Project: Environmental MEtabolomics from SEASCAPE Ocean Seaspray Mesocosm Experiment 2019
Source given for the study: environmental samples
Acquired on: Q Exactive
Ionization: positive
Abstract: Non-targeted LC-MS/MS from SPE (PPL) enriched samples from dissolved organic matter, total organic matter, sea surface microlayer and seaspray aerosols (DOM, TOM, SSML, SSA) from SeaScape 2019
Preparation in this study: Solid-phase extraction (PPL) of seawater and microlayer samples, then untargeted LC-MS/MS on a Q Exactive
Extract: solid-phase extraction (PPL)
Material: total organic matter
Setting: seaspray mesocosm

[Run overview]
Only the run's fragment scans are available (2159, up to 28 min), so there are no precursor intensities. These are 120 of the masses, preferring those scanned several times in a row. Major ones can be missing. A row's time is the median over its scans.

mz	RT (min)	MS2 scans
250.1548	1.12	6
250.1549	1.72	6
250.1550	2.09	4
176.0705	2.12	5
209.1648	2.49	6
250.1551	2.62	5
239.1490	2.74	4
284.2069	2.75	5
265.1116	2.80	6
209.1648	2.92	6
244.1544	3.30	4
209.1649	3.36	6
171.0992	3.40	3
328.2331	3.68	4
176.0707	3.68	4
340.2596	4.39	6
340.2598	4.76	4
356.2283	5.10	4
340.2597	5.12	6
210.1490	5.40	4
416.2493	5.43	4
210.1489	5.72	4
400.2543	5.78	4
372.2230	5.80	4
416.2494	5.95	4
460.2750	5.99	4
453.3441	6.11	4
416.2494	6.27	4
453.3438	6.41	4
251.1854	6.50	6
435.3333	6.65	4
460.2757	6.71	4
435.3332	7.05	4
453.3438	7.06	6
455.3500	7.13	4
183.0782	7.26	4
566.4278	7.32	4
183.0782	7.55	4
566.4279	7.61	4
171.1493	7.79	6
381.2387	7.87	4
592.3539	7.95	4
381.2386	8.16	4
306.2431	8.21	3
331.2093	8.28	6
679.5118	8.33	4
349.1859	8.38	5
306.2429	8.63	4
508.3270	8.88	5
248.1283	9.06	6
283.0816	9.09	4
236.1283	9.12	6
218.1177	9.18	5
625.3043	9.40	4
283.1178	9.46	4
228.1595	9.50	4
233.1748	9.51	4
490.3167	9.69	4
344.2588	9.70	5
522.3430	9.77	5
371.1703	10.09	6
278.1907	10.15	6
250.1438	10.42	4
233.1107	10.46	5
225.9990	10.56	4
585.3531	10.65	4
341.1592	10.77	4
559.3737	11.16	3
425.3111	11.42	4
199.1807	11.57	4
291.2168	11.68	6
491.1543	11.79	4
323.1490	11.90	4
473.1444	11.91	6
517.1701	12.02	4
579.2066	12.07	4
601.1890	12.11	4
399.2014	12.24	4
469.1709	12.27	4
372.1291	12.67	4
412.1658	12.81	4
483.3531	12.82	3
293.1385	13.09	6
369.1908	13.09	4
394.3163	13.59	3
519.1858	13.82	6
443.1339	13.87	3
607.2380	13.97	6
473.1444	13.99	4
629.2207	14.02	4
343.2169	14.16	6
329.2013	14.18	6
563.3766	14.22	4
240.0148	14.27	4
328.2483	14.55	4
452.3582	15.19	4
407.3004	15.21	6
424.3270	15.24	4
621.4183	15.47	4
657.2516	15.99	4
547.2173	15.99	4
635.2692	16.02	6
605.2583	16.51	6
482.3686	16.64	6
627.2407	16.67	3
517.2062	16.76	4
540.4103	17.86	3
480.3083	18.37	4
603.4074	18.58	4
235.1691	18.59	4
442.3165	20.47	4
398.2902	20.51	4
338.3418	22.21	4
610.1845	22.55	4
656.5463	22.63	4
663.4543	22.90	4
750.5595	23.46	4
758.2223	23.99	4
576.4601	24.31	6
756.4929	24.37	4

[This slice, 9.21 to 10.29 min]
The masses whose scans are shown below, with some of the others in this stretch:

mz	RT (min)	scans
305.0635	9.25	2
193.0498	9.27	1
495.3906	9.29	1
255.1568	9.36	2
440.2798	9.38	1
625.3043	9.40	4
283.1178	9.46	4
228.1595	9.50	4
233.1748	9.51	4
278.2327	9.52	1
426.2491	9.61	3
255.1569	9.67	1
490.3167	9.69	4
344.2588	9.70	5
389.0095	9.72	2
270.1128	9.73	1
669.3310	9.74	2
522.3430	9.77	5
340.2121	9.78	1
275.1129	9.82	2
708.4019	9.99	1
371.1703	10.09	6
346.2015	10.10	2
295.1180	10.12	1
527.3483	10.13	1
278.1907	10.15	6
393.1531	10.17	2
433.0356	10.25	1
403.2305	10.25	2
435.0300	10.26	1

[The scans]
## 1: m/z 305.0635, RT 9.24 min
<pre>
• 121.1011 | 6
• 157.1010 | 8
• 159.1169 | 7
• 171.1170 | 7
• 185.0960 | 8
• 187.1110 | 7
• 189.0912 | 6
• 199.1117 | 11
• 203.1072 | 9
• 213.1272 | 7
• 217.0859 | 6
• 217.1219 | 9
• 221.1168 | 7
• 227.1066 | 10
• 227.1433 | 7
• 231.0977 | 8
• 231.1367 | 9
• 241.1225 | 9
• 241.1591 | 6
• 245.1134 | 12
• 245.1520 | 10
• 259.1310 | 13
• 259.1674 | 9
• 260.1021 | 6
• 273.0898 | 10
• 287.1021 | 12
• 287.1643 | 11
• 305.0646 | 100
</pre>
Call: Ion formula C13H14NaO7+; adduct and structure open. Another ion of the same compound would help confirm this.

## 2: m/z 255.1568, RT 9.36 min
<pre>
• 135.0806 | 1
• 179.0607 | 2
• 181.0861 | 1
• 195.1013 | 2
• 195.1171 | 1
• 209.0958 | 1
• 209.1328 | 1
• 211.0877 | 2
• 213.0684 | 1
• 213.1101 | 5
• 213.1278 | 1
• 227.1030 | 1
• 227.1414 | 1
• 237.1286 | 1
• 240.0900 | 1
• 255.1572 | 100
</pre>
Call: Losses from the precursor: C3H6 to 213.1101. Fragment formulas: 213.1101 C9H18NaO4+, 135.0806 C9H11O+. Ion formula probably C12H24NaO4+.

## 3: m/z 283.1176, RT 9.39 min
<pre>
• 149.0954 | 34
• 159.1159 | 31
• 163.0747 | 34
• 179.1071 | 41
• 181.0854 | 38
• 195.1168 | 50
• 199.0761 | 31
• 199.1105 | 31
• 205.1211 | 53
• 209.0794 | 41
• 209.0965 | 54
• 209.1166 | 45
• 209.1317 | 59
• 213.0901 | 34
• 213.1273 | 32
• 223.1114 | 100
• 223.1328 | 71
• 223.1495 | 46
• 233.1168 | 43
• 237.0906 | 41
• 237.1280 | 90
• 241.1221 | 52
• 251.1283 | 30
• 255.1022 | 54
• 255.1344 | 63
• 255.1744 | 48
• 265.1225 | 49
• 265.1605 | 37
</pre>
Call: Losses from the precursor: C2H2O3 to 209.1166. Ion formula probably C14H19O6+. This scan alone may not settle the call.

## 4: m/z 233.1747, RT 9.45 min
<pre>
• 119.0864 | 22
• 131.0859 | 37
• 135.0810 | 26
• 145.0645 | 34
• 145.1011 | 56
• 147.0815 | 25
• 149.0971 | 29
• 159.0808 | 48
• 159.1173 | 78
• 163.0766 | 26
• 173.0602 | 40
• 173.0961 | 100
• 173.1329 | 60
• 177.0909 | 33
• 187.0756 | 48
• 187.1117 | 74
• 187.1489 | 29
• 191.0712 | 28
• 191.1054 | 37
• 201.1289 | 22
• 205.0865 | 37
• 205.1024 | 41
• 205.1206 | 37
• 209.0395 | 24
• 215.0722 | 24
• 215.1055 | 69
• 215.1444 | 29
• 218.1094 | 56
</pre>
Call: Formula: undetermined. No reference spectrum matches.

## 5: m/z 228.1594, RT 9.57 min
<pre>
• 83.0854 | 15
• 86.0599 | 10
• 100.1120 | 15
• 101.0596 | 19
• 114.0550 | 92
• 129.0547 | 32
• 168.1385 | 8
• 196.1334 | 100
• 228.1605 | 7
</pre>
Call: Assigned ions: 196.1334 C11H18NO2+, 114.0550 C5H8NO2+. Likely formula C12H21NO3 ([M+H]+, ion C12H22NO3+). Likely class: Fatty Acyls.
Candidates for C12H21NO3 [M+H]+, with the chance of each:
COC(=O)CCCC(=O)NC1CCCCC1 (in silico), p=16%
something else, p=84%

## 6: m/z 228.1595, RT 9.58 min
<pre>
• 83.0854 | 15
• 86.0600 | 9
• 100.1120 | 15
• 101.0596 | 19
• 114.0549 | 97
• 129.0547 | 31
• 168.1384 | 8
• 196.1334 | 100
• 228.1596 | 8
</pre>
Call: Fragments: 196.1334 C11H18NO2+, 129.0547 C6H9O3+, 114.0549 C5H8NO2+, 101.0596 C5H9O2+. Likely formula C12H21NO3 ([M+H]+, ion C12H22NO3+). Likely class: Fatty Acyls.
Candidates for C12H21NO3 [M+H]+, with the chance of each:
COC(=O)CCCC(=O)NC1CCCCC1 (in silico), p=16%
something else, p=84%

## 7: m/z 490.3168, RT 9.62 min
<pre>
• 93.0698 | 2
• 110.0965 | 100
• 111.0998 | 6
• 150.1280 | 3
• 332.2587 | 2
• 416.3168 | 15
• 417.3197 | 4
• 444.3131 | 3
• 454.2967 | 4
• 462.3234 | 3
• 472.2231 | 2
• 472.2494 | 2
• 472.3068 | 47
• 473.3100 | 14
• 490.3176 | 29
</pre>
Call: Assigned ions: 472.3068 C28H42NO5+, 416.3168 C26H42NO3+, 110.0965 C7H12N+. Ion formula C28H44NO6+; adduct and structure open.

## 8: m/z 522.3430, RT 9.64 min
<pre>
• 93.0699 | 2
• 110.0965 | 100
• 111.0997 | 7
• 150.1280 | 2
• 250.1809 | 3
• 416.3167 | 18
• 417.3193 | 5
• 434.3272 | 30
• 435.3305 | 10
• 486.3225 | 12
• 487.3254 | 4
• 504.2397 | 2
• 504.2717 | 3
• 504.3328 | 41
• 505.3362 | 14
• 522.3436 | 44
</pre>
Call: Peaks explained: 504.3328 C29H46NO6+, 486.3225 C29H44NO5+, 434.3272 C26H44NO4+, 416.3167 C26H42NO3+, 110.0965 C7H12N+. Ion formula probably C29H48NO7+.

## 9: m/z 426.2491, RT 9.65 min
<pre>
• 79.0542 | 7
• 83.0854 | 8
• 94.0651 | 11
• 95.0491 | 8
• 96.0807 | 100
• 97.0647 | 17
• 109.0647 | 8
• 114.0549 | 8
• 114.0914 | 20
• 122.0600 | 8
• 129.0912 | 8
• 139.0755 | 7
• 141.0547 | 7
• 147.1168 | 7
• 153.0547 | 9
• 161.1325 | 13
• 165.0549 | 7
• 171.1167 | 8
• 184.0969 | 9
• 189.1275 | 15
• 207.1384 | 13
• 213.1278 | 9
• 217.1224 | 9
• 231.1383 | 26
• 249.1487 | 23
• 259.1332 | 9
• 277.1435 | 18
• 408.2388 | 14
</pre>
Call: Peaks explained: 249.1487 C15H21O3+, 231.1383 C15H19O2+, 96.0807 C6H10N+. Ion formula C22H36NO7+; adduct and structure open.

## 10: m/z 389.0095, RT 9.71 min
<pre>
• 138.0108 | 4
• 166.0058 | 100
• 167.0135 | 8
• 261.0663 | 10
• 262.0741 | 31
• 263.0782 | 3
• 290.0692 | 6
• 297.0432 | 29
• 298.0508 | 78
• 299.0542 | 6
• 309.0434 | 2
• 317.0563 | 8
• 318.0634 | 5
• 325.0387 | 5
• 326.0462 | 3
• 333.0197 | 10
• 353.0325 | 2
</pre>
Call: Assigned product ions: 297.0432 C16H10ClN2O2+, 166.0058 C8H5ClNO+. Likely formula C18H10Cl2N2O4 ([M+H]+, ion C18H11Cl2N2O4+).

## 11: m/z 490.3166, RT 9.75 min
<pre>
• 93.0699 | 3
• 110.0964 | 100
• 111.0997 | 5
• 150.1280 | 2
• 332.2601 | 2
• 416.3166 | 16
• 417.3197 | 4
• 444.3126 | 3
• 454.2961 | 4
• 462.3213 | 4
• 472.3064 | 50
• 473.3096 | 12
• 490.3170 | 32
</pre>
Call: Assigned product ions: 472.3064 C28H42NO5+, 416.3166 C26H42NO3+, 110.0964 C7H12N+. Ion formula C28H44NO6+; adduct and structure open.

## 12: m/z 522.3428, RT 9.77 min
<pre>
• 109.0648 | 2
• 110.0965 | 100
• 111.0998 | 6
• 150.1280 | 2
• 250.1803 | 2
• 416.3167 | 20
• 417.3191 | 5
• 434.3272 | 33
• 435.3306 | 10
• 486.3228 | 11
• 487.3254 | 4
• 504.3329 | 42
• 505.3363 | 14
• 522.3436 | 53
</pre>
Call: Assigned product ions: 504.3329 C29H46NO6+, 434.3272 C26H44NO4+, 416.3167 C26H42NO3+, 110.0965 C7H12N+. Ion formula probably C29H48NO7+.

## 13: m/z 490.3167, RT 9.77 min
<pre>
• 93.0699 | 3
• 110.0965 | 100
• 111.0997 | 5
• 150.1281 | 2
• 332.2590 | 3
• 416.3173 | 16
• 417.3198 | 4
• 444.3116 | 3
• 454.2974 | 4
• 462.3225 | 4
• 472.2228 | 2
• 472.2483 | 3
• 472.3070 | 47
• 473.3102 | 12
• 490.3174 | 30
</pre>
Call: Ion formula C28H44NO6+; adduct and structure open.

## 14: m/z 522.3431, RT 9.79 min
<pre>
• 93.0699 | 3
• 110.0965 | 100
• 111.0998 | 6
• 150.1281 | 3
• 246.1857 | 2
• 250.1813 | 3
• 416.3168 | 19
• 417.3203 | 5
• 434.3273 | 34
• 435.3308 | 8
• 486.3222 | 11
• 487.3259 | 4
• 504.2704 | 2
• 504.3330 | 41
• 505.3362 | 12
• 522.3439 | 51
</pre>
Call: Fragment formulas: 504.3330 C29H46NO6+, 434.3273 C26H44NO4+, 110.0965 C7H12N+. Ion formula probably C29H48NO7+.

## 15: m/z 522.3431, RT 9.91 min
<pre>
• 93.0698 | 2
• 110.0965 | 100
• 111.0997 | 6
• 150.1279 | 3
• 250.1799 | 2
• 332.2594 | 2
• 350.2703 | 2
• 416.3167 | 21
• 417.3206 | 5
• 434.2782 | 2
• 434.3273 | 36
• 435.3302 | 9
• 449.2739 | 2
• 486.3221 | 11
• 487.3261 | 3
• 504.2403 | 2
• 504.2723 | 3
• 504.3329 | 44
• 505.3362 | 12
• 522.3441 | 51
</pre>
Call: Assigned product ions: 504.3329 C29H46NO6+, 434.3273 C26H44NO4+, 110.0965 C7H12N+. Ion formula probably C29H48NO7+.

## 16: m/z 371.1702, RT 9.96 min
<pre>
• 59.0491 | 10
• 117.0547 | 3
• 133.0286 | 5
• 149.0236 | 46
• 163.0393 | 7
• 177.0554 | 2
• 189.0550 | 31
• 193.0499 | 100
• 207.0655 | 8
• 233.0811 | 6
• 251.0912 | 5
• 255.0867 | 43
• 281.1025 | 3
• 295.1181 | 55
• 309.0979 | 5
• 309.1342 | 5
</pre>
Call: Fragments: 295.1181 C15H19O6+, 193.0499 C10H9O4+. Likely formula C18H26O8 ([M+H]+, ion C18H27O8+). Likely class: Benzene and substituted derivatives.

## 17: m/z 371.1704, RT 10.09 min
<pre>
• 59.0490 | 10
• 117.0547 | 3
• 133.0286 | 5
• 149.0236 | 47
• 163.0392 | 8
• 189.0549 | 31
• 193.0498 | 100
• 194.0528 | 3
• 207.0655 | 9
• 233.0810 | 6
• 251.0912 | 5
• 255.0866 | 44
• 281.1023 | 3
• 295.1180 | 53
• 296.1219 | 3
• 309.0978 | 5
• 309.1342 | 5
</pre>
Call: Assigned product ions: 295.1180 C15H19O6+, 193.0498 C10H9O4+. Likely formula C18H26O8 ([M+H]+, ion C18H27O8+). Likely class: Benzene and substituted derivatives.

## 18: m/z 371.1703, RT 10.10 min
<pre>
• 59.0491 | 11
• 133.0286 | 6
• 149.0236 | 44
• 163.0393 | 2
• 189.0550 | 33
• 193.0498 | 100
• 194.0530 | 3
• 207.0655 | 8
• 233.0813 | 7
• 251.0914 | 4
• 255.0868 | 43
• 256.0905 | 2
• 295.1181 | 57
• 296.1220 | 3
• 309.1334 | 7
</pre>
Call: Fragment formulas: 295.1181 C15H19O6+, 255.0868 C12H15O6+, 193.0498 C10H9O4+, 189.0550 C11H9O3+, 149.0236 C8H5O3+, 59.0491 C3H7O+. Likely formula C18H26O8 ([M+H]+, ion C18H27O8+). Likely class: Benzene and substituted derivatives.

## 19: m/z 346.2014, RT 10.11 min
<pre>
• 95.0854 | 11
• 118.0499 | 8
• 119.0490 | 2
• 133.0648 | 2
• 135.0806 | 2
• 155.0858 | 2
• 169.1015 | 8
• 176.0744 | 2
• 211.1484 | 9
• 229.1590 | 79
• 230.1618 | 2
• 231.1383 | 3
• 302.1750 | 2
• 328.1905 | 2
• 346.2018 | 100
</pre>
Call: Assigned product ions: 229.1590 C16H21O+, 95.0854 C7H11+. Ion formula C20H28NO4+; adduct and structure open.

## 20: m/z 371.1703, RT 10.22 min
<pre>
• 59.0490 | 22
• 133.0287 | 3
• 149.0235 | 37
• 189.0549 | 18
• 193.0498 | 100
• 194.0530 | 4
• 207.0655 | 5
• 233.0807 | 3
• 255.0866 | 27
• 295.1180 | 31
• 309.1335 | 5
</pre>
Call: Assigned product ions: 295.1180 C15H19O6+, 255.0866 C12H15O6+, 193.0498 C10H9O4+, 149.0235 C8H5O3+. Likely formula C18H26O8 ([M+H]+, ion C18H27O8+). Likely class: Benzene and substituted derivatives.

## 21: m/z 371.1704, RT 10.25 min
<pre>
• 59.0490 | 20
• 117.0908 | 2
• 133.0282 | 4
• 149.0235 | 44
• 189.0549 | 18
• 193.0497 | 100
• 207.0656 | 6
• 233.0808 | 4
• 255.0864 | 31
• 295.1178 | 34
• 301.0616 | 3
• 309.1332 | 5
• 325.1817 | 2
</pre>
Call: Peaks explained: 193.0497 C10H9O4+, 149.0235 C8H5O3+. Likely formula C18H26O8 ([M+H]+, ion C18H27O8+). Likely class: Benzene and substituted derivatives.

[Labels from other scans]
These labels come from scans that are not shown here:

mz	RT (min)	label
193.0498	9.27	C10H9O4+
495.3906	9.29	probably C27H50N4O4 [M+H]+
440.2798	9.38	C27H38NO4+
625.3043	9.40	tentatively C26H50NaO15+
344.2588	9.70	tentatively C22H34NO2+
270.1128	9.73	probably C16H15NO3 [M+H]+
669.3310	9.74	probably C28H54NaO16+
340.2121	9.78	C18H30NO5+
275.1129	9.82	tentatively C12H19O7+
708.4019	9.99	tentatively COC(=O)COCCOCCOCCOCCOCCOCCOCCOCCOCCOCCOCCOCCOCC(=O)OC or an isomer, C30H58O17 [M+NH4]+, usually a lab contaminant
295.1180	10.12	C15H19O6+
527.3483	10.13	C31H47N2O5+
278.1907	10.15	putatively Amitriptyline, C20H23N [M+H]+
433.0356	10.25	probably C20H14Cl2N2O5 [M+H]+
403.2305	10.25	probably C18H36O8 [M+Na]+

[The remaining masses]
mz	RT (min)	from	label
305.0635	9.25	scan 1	probably C13H14NaO7+
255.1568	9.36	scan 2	tentatively C12H24NaO4+
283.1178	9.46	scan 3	tentatively C14H19O6+
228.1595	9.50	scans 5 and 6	probably C12H21NO3 [M+H]+
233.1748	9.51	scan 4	unknown
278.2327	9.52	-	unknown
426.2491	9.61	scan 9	C22H36NO7+
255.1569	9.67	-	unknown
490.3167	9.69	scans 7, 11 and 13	C28H44NO6+
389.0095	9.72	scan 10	probably C18H10Cl2N2O4 [M+H]+
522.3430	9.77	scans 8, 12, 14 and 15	tentatively C29H48NO7+
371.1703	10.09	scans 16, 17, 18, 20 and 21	probably C18H26O8 [M+H]+
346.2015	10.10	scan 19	C20H28NO4+
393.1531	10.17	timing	probably [M+Na]+ of the molecule that gives 371.1703 (C18H26O8)
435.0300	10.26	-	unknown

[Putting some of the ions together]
- At 10.09 min, 2 masses probably come from one molecule, C18H26O8: 371.1703 [M+H]+ and 393.1531 [M+Na]+.